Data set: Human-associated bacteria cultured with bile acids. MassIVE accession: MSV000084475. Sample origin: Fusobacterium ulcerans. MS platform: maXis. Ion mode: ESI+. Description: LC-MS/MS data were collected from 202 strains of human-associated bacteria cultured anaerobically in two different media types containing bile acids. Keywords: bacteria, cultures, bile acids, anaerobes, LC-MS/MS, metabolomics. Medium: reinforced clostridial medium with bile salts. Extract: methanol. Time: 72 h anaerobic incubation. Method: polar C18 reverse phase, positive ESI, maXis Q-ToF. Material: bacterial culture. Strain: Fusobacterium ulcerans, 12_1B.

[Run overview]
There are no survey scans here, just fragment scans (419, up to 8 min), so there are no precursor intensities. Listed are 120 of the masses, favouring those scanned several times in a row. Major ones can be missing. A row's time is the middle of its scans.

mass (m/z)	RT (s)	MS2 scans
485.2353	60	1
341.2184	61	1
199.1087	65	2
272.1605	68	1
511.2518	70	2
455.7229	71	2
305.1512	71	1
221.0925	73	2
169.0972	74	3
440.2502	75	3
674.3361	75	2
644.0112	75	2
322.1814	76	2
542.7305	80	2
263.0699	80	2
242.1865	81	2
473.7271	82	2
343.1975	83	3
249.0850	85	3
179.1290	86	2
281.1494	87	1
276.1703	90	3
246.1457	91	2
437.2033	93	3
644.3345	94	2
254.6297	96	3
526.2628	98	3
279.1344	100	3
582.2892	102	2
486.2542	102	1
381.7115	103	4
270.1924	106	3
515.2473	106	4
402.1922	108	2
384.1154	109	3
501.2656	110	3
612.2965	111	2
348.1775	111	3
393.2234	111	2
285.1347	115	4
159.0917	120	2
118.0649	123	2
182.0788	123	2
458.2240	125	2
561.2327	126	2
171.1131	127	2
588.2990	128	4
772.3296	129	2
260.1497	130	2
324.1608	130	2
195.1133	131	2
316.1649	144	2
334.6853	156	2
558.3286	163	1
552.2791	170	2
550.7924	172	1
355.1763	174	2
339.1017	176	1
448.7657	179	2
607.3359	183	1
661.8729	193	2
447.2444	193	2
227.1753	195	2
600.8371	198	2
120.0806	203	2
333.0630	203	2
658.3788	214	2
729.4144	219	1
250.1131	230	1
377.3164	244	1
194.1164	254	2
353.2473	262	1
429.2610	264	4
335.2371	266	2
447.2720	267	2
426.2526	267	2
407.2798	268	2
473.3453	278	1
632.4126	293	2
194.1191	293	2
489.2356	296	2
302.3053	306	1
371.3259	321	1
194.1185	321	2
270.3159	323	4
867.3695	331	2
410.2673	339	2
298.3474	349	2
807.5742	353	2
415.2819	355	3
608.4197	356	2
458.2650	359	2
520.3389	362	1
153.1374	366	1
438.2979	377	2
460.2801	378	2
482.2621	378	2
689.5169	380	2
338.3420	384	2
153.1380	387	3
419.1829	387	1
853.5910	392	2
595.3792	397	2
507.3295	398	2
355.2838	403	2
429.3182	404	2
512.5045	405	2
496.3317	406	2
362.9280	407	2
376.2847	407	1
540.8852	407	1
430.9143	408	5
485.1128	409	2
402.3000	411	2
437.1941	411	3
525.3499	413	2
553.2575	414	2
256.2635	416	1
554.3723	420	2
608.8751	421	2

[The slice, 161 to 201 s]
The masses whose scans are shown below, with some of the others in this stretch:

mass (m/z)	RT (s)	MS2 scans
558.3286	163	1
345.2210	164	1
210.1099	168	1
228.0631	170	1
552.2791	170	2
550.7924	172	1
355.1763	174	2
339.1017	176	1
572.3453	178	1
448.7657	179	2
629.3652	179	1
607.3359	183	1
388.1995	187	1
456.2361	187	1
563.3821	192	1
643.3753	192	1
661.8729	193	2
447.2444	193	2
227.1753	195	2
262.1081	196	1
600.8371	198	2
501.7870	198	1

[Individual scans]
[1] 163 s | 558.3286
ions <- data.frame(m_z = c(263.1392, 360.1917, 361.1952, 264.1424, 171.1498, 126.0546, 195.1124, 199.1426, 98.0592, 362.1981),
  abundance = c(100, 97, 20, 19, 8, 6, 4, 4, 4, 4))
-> Likely CC(C)C(N)C(=O)NC(C(=O)N1CCCC1C(=O)N1CCCC1C(=O)NC(Cc1ccccc1)C(=O)O)C(C)C or a close isomer (C29H43N5O6, [M+H]+). (p = 0.78). Likely class: Polypeptides.
Assigned peaks:
- 126.0546 = C6H8NO2+
- 171.1498 = C9H19N2O+
- 195.1124 = C10H15N2O2+
- 263.1392 = C14H19N2O3+
- 360.1917 = C19H26N3O4+

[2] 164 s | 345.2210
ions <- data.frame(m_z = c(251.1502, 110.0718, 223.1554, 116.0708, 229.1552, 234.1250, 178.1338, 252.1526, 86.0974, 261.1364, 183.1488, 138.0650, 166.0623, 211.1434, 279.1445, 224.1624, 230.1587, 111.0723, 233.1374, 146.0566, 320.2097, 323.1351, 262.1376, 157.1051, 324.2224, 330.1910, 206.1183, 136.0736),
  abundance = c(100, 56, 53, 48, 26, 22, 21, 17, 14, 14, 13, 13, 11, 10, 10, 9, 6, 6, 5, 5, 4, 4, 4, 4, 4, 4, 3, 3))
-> Reads as magnesium adduct ion (MgC13H34N2O5Na+). (p = 0.51)

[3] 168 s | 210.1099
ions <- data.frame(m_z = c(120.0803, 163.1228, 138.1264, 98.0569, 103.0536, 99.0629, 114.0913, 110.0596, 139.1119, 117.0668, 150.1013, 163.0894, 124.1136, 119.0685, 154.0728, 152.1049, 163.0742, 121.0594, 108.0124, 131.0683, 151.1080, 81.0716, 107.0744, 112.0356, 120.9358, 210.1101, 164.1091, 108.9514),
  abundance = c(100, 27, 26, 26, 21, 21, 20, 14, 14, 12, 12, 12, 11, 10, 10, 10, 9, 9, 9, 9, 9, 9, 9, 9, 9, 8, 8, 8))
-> C9H17NNaO3+; most likely C9H17NO3 as [M+Na]+. No structure assigned. Another ion of the same compound would help confirm this. (p = 0.72).
Assigned peaks:
- 98.0569 = C3H9NNaO+
- 103.0536 = C8H7+
- 110.0596 = C6H8NO+
- 114.0913 = C6H12NO+ (loss of C3H5NaO2)
- 120.0803 = C8H10N+
- 139.1119 = C9H15O+ (loss of H2NNaO2)
- 152.1049 = C7H15NNaO+ (loss of C2H2O2)
- 210.1101 = C9H17NNaO3+ precursor

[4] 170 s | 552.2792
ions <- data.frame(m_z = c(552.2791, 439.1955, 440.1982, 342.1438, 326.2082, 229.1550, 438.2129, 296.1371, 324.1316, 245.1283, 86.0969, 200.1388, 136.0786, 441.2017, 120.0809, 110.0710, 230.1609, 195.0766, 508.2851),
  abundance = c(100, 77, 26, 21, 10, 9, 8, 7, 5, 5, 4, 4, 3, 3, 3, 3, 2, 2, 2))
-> C27H39N5NaO6+; most likely C27H39N5O6 as [M+Na]+. No structure assigned. (p = 0.97). Likely class: Polypeptides.
Assigned peaks:
- 86.0969 = C5H12N+
- 120.0809 = C8H10N+
- 200.1388 = C9H18N3O2+
- 245.1283 = C14H17N2O2+
- 296.1371 = C15H19N3NaO2+
- 552.2791 = C27H39N5NaO6+ precursor
Ranked candidates for C27H39N5O6 [M+Na]+:
- CCC(C)C(NC(=O)C1CCCN1C(=O)C(Cc1ccccc1)NC(=O)C1CCCN1C(=O)CN)C(=O)O, p=48%
- CC(C)CC(NC(=O)C1CCCN1C(=O)C(Cc1ccccc1)NC(=O)C1CCCN1C(=O)CN)C(=O)O, p=11%
- not listed, p=41%

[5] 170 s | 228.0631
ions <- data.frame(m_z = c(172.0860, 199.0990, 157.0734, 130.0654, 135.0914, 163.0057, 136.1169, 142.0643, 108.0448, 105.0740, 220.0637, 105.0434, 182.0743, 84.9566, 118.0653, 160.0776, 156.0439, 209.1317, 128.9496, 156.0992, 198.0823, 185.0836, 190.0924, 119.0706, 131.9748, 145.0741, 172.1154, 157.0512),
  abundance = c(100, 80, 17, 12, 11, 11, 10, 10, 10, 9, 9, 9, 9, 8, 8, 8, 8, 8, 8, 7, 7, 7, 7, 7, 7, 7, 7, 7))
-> The ion is C11H11NNaO3+. Another ion of the same compound would help confirm this. Much of the strong signal is not assigned to this ion.

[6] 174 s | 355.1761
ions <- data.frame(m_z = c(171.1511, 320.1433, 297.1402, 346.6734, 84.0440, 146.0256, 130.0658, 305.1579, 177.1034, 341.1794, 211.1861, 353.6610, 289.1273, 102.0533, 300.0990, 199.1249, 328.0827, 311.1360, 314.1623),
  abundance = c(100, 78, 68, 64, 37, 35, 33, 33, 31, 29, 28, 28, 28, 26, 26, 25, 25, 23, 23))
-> Ion formula probably C19H23N4O3+. This scan alone may not settle the call. Much of the strong signal is not assigned to this ion.

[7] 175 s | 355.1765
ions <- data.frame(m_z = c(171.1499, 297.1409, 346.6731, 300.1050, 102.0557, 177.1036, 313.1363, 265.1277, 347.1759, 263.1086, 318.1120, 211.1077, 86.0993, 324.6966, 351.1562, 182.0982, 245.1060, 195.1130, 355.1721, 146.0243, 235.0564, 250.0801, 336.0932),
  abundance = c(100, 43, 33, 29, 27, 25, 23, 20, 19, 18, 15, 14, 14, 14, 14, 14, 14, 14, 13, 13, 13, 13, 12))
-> Ion formula probably C19H23N4O3+. This scan alone may not settle the call.

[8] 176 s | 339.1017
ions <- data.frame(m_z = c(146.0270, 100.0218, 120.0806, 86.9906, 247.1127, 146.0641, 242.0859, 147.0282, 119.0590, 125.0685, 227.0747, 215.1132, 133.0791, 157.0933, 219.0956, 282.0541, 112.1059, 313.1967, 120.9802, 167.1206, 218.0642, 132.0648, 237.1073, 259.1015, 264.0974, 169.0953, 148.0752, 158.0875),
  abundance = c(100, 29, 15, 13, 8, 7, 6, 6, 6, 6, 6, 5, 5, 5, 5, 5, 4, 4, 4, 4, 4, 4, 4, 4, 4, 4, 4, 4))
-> C15H19N2O5S+; most likely C15H18N2O5S as [M+H]+. No structure assigned. This scan alone may not settle the call. (p = 0.79).
Assigned peaks:
- 86.9906 = C3H3OS+
- 100.0218 = C4H6NS+
- 120.0806 = C8H10N+
- 133.0791 = C5H13N2S+
- 146.0270 = C5H8NO2S+
- 146.0641 = C6H12NOS+
- 219.0956 = C12H15N2S+
- 227.0747 = C11H15O3S+
- 242.0859 = C11H16NO3S+ (loss of C4H3NO2)

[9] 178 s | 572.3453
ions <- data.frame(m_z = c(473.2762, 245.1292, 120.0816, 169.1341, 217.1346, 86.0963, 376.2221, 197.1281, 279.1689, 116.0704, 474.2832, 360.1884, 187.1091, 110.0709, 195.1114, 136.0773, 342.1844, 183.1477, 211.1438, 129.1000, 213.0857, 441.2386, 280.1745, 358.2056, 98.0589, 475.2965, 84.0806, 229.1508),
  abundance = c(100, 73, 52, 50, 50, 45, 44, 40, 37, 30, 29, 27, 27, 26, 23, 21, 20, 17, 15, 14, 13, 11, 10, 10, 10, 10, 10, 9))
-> Tentatively CC(C)CC(NC(=O)C(Cc1ccccc1)NC(=O)C1CCCN1C(=O)C1CCCN1C(=O)C(N)C(C)C)C(=O)O or a related isomer (C30H45N5O6, [M+H]+). (p = 0.51).
Assigned peaks:
- 84.0806 = C5H10N+
- 86.0963 = C5H12N+
- 110.0709 = C5H8N3+
- 116.0704 = C5H10NO2+
- 120.0816 = C8H10N+
- 169.1341 = C9H17N2O+
- 195.1114 = C8H13N5O+•
- 197.1281 = C10H17N2O2+
- 211.1438 = C11H19N2O2+
- 217.1346 = C13H17N2O+
- 245.1292 = C14H17N2O2+
- 342.1844 = C21H26O4+•
- 360.1884 = C14H26N5O6+
- 376.2221 = C20H30N3O4+
- 441.2386 = C25H33N2O5+
- 473.2762 = C25H37N4O5+ (loss of C5H9NO)
- 474.2832 = C27H40NO6+ (loss of C3H6N4)
- 475.2965 = C28H37N5O2+•
Ranked candidates for C30H45N5O6 [M+H]+:
- CC(C)CC(NC(=O)C(Cc1ccccc1)NC(=O)C1CCCN1C(=O)C1CCCN1C(=O)C(N)C(C)C)C(=O)O, p=17%
- CCC(C)C(NC(=O)C(Cc1ccccc1)NC(=O)C1CCCN1C(=O)C1CCCN1C(=O)C(N)C(C)C)C(=O)O (in silico), p=4%
- not listed, p=79%

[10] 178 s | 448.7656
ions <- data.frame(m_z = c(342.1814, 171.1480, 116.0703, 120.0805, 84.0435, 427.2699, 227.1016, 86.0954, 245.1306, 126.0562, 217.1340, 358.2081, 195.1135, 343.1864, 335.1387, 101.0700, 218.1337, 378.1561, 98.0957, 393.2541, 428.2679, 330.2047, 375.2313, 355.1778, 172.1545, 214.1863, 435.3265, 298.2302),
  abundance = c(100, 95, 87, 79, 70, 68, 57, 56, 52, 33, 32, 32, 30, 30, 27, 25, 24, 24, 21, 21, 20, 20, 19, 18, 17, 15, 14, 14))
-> By mass alone: 120.0805 C8H10N+, 116.0703 C5H10NO2+, 101.0700 C4H9N2O+, 98.0957 C6H12N+, 86.0954 C5H12N+, 84.0435 C4H6NO+. No confident formula. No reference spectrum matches.

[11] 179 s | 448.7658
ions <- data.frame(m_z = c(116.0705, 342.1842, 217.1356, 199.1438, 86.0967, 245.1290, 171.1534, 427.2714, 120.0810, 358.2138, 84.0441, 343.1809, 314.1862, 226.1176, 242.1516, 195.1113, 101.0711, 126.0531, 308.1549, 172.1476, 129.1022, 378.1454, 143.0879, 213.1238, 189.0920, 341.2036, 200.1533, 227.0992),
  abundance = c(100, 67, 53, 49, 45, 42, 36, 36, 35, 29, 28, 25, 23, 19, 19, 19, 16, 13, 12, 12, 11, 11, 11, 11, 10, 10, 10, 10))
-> By mass alone: 120.0810 C8H10N+, 116.0705 C5H10NO2+, 101.0711 C4H9N2O+, 86.0967 C5H12N+, 84.0441 C4H6NO+. No confident formula. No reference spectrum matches.

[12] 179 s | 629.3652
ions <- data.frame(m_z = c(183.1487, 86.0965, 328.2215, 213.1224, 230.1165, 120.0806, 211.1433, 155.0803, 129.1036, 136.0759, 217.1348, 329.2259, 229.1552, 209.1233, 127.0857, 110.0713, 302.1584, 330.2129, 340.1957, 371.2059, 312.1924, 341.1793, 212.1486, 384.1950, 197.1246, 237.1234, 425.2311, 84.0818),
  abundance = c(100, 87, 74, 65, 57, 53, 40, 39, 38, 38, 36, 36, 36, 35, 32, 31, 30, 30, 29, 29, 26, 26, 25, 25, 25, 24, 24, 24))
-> Ion formula probably C32H49N6O7+. This scan alone may not settle the call. (p = 0.77).
Assigned peaks:
- 86.0965 = C5H12N+
- 110.0713 = C5H8N3+
- 120.0806 = C8H10N+
- 127.0857 = C6H11N2O+
- 136.0759 = C8H10NO+
- 155.0803 = C5H9N5O+•
- 183.1487 = C10H19N2O+
- 197.1246 = C5H17N4O4+
- 209.1233 = C6H17N4O4+
- 211.1433 = C11H19N2O2+
- 213.1224 = C10H17N2O3+
- 217.1348 = C13H17N2O+
- 229.1552 = C11H21N2O3+
- 230.1165 = C14H16NO2+
- 237.1234 = C12H17N2O3+
- 312.1924 = C15H26N3O4+
- 330.2129 = C14H28N5O4+
- 341.1793 = C10H25N6O7+
- 384.1950 = C23H28O5+•
Ranked candidates for C32H48N6O7 [M+H]+:
- CCC(C)C(NC(=O)C1CCCN1C(=O)C(Cc1ccccc1)NC(=O)C1CCCN1C(=O)CN)C(=O)NC(C(=O)O)C(C)C, p=14%
- CCC(C)C(NC(=O)C(NC(=O)C1CCCN1C(=O)C(Cc1ccccc1)NC(=O)C1CCCN1C(=O)CN)C(C)C)C(=O)O, p=3%
- not listed, p=83%

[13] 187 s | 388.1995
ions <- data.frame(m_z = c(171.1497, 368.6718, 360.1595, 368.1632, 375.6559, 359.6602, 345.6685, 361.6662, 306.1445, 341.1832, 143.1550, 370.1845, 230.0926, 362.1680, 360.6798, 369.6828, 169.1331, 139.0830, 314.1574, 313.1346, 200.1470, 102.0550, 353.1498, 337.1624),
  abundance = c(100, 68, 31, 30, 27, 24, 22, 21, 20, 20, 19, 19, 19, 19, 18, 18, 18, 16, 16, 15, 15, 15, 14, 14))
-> By mass alone: 171.1497 C9H19N2O+, 143.1550 C8H19N2+, 102.0550 C4H8NO2+. No confident formula. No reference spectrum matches.

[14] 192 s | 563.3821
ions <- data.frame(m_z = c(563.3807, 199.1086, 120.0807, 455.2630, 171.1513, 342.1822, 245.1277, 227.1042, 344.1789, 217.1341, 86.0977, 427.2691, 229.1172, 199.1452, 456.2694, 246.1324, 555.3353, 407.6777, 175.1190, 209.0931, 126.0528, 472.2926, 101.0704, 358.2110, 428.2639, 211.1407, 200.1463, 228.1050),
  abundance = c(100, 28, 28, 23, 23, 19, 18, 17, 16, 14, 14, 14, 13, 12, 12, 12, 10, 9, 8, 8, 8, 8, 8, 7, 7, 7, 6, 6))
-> By mass alone: 120.0807 C8H10N+, 101.0704 C4H9N2O+. No confident formula. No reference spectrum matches.

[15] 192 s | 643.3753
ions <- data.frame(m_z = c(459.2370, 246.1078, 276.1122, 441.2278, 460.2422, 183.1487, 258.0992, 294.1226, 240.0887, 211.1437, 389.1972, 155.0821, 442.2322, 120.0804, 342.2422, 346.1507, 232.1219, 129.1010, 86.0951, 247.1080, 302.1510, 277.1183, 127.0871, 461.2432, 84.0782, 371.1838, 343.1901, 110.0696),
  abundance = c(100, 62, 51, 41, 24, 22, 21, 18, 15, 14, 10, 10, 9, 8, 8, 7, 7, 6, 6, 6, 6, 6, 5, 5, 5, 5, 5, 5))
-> By mass alone: 127.0871 C6H11N2O+, 120.0804 C8H10N+. No confident formula. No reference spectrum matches.

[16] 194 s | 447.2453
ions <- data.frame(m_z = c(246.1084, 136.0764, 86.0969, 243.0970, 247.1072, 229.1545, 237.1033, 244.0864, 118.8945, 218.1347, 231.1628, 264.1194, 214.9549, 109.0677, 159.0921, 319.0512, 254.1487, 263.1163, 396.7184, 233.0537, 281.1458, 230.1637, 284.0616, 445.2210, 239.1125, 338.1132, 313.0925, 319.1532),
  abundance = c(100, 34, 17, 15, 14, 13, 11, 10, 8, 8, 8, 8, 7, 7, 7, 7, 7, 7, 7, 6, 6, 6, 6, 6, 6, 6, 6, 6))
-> By mass alone: 136.0764 C8H10NO+, 86.0969 C5H12N+. No confident formula. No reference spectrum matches.

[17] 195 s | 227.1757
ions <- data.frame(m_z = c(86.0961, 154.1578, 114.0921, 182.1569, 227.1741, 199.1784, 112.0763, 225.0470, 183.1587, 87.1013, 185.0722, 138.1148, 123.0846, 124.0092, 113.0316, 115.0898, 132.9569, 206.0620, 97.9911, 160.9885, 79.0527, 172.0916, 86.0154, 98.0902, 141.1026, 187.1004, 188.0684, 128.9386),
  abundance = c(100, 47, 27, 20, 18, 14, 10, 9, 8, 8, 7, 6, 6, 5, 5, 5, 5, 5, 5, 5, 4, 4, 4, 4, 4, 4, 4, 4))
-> The ion is C12H23N2O2+. (p = 0.97). Likely class: Carboxylic acids and derivatives. This scan alone may not settle the call.
Assigned peaks:
- 86.0961 = C5H12N+
- 112.0763 = C6H10NO+
- 114.0921 = C6H12NO+
- 141.1026 = C7H13N2O+ (loss of C5H10O)
- 227.1741 = C12H23N2O2+ precursor
Ranked candidates:
- Leucylleucine, CC(C)CC(N)C(=O)NC(CC(C)C)C(=O)O as [M+H-H2O]+, p=25%
- Cyclo(L-leucyl-leucyl), CC(C)CC1NC(=O)C(CC(C)C)NC1=O as [M+H]+, p=16%
- Cyclo-(Leu-Ile), CCC(C)C1N=C(O)C(CC(C)C)N=C1O as [M+H]+, p=5%
- not listed, p=54%

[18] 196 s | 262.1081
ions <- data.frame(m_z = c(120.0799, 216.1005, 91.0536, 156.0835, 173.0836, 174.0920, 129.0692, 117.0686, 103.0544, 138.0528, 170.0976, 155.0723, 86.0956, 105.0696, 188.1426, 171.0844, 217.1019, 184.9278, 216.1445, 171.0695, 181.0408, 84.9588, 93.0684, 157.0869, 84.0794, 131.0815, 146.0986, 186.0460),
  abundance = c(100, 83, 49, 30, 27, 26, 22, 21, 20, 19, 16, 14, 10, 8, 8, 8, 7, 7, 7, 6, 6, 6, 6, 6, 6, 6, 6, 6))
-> C14H16NO4+; most likely C14H15NO4 as [M+H]+. No structure assigned. (p = 0.91).
Assigned peaks:
- 91.0536 = C7H7+
- 103.0544 = C8H7+
- 105.0696 = C8H9+
- 120.0799 = C8H10N+
- 129.0692 = C10H9+
- 155.0723 = C11H9N+•
- 173.0836 = C11H11NO+•
- 174.0920 = C11H12NO+ (loss of C3H4O3)
- 216.1005 = C13H14NO2+ (loss of CH2O2)

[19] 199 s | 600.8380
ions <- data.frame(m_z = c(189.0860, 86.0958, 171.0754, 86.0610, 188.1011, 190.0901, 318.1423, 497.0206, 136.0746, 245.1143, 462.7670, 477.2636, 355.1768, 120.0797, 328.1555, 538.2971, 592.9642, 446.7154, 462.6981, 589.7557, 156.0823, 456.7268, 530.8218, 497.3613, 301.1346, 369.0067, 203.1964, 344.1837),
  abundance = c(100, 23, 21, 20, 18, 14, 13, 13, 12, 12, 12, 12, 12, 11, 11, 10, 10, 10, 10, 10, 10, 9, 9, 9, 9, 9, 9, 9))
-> By mass alone: 86.0958 C5H12N+, 86.0610 C4H8NO+. No confident formula. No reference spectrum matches.

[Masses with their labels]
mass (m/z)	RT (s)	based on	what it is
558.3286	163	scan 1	likely CC(C)C(N)C(=O)NC(C(=O)N1CCCC1C(=O)N1CCCC1C(=O)NC(Cc1ccccc1)C(=O)O)C(C)C or an isomer, C29H43N5O6 [M+H]+
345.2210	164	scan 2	probably a magnesium adduct ion
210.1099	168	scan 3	probably C9H17NO3 [M+Na]+
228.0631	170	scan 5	probably C11H11NNaO3+ (the spectrum may be mixed)
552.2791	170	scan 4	probably C27H39N5O6 [M+Na]+
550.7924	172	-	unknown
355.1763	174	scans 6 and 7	tentatively C19H23N4O3+ (the spectrum may be mixed)
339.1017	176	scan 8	probably C15H18N2O5S [M+H]+
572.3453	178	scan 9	tentatively CC(C)CC(NC(=O)C(Cc1ccccc1)NC(=O)C1CCCN1C(=O)C1CCCN1C(=O)C(N)C(C)C)C(=O)O or an isomer, C30H45N5O6 [M+H]+
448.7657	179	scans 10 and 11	unknown
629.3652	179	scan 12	tentatively C32H49N6O7+
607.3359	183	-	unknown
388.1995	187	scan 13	unknown
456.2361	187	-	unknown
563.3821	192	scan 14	unknown
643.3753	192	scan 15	unknown
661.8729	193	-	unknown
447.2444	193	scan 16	unknown
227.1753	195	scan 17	probably C12H23N2O2+
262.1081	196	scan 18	probably C14H15NO4 [M+H]+
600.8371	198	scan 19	unknown
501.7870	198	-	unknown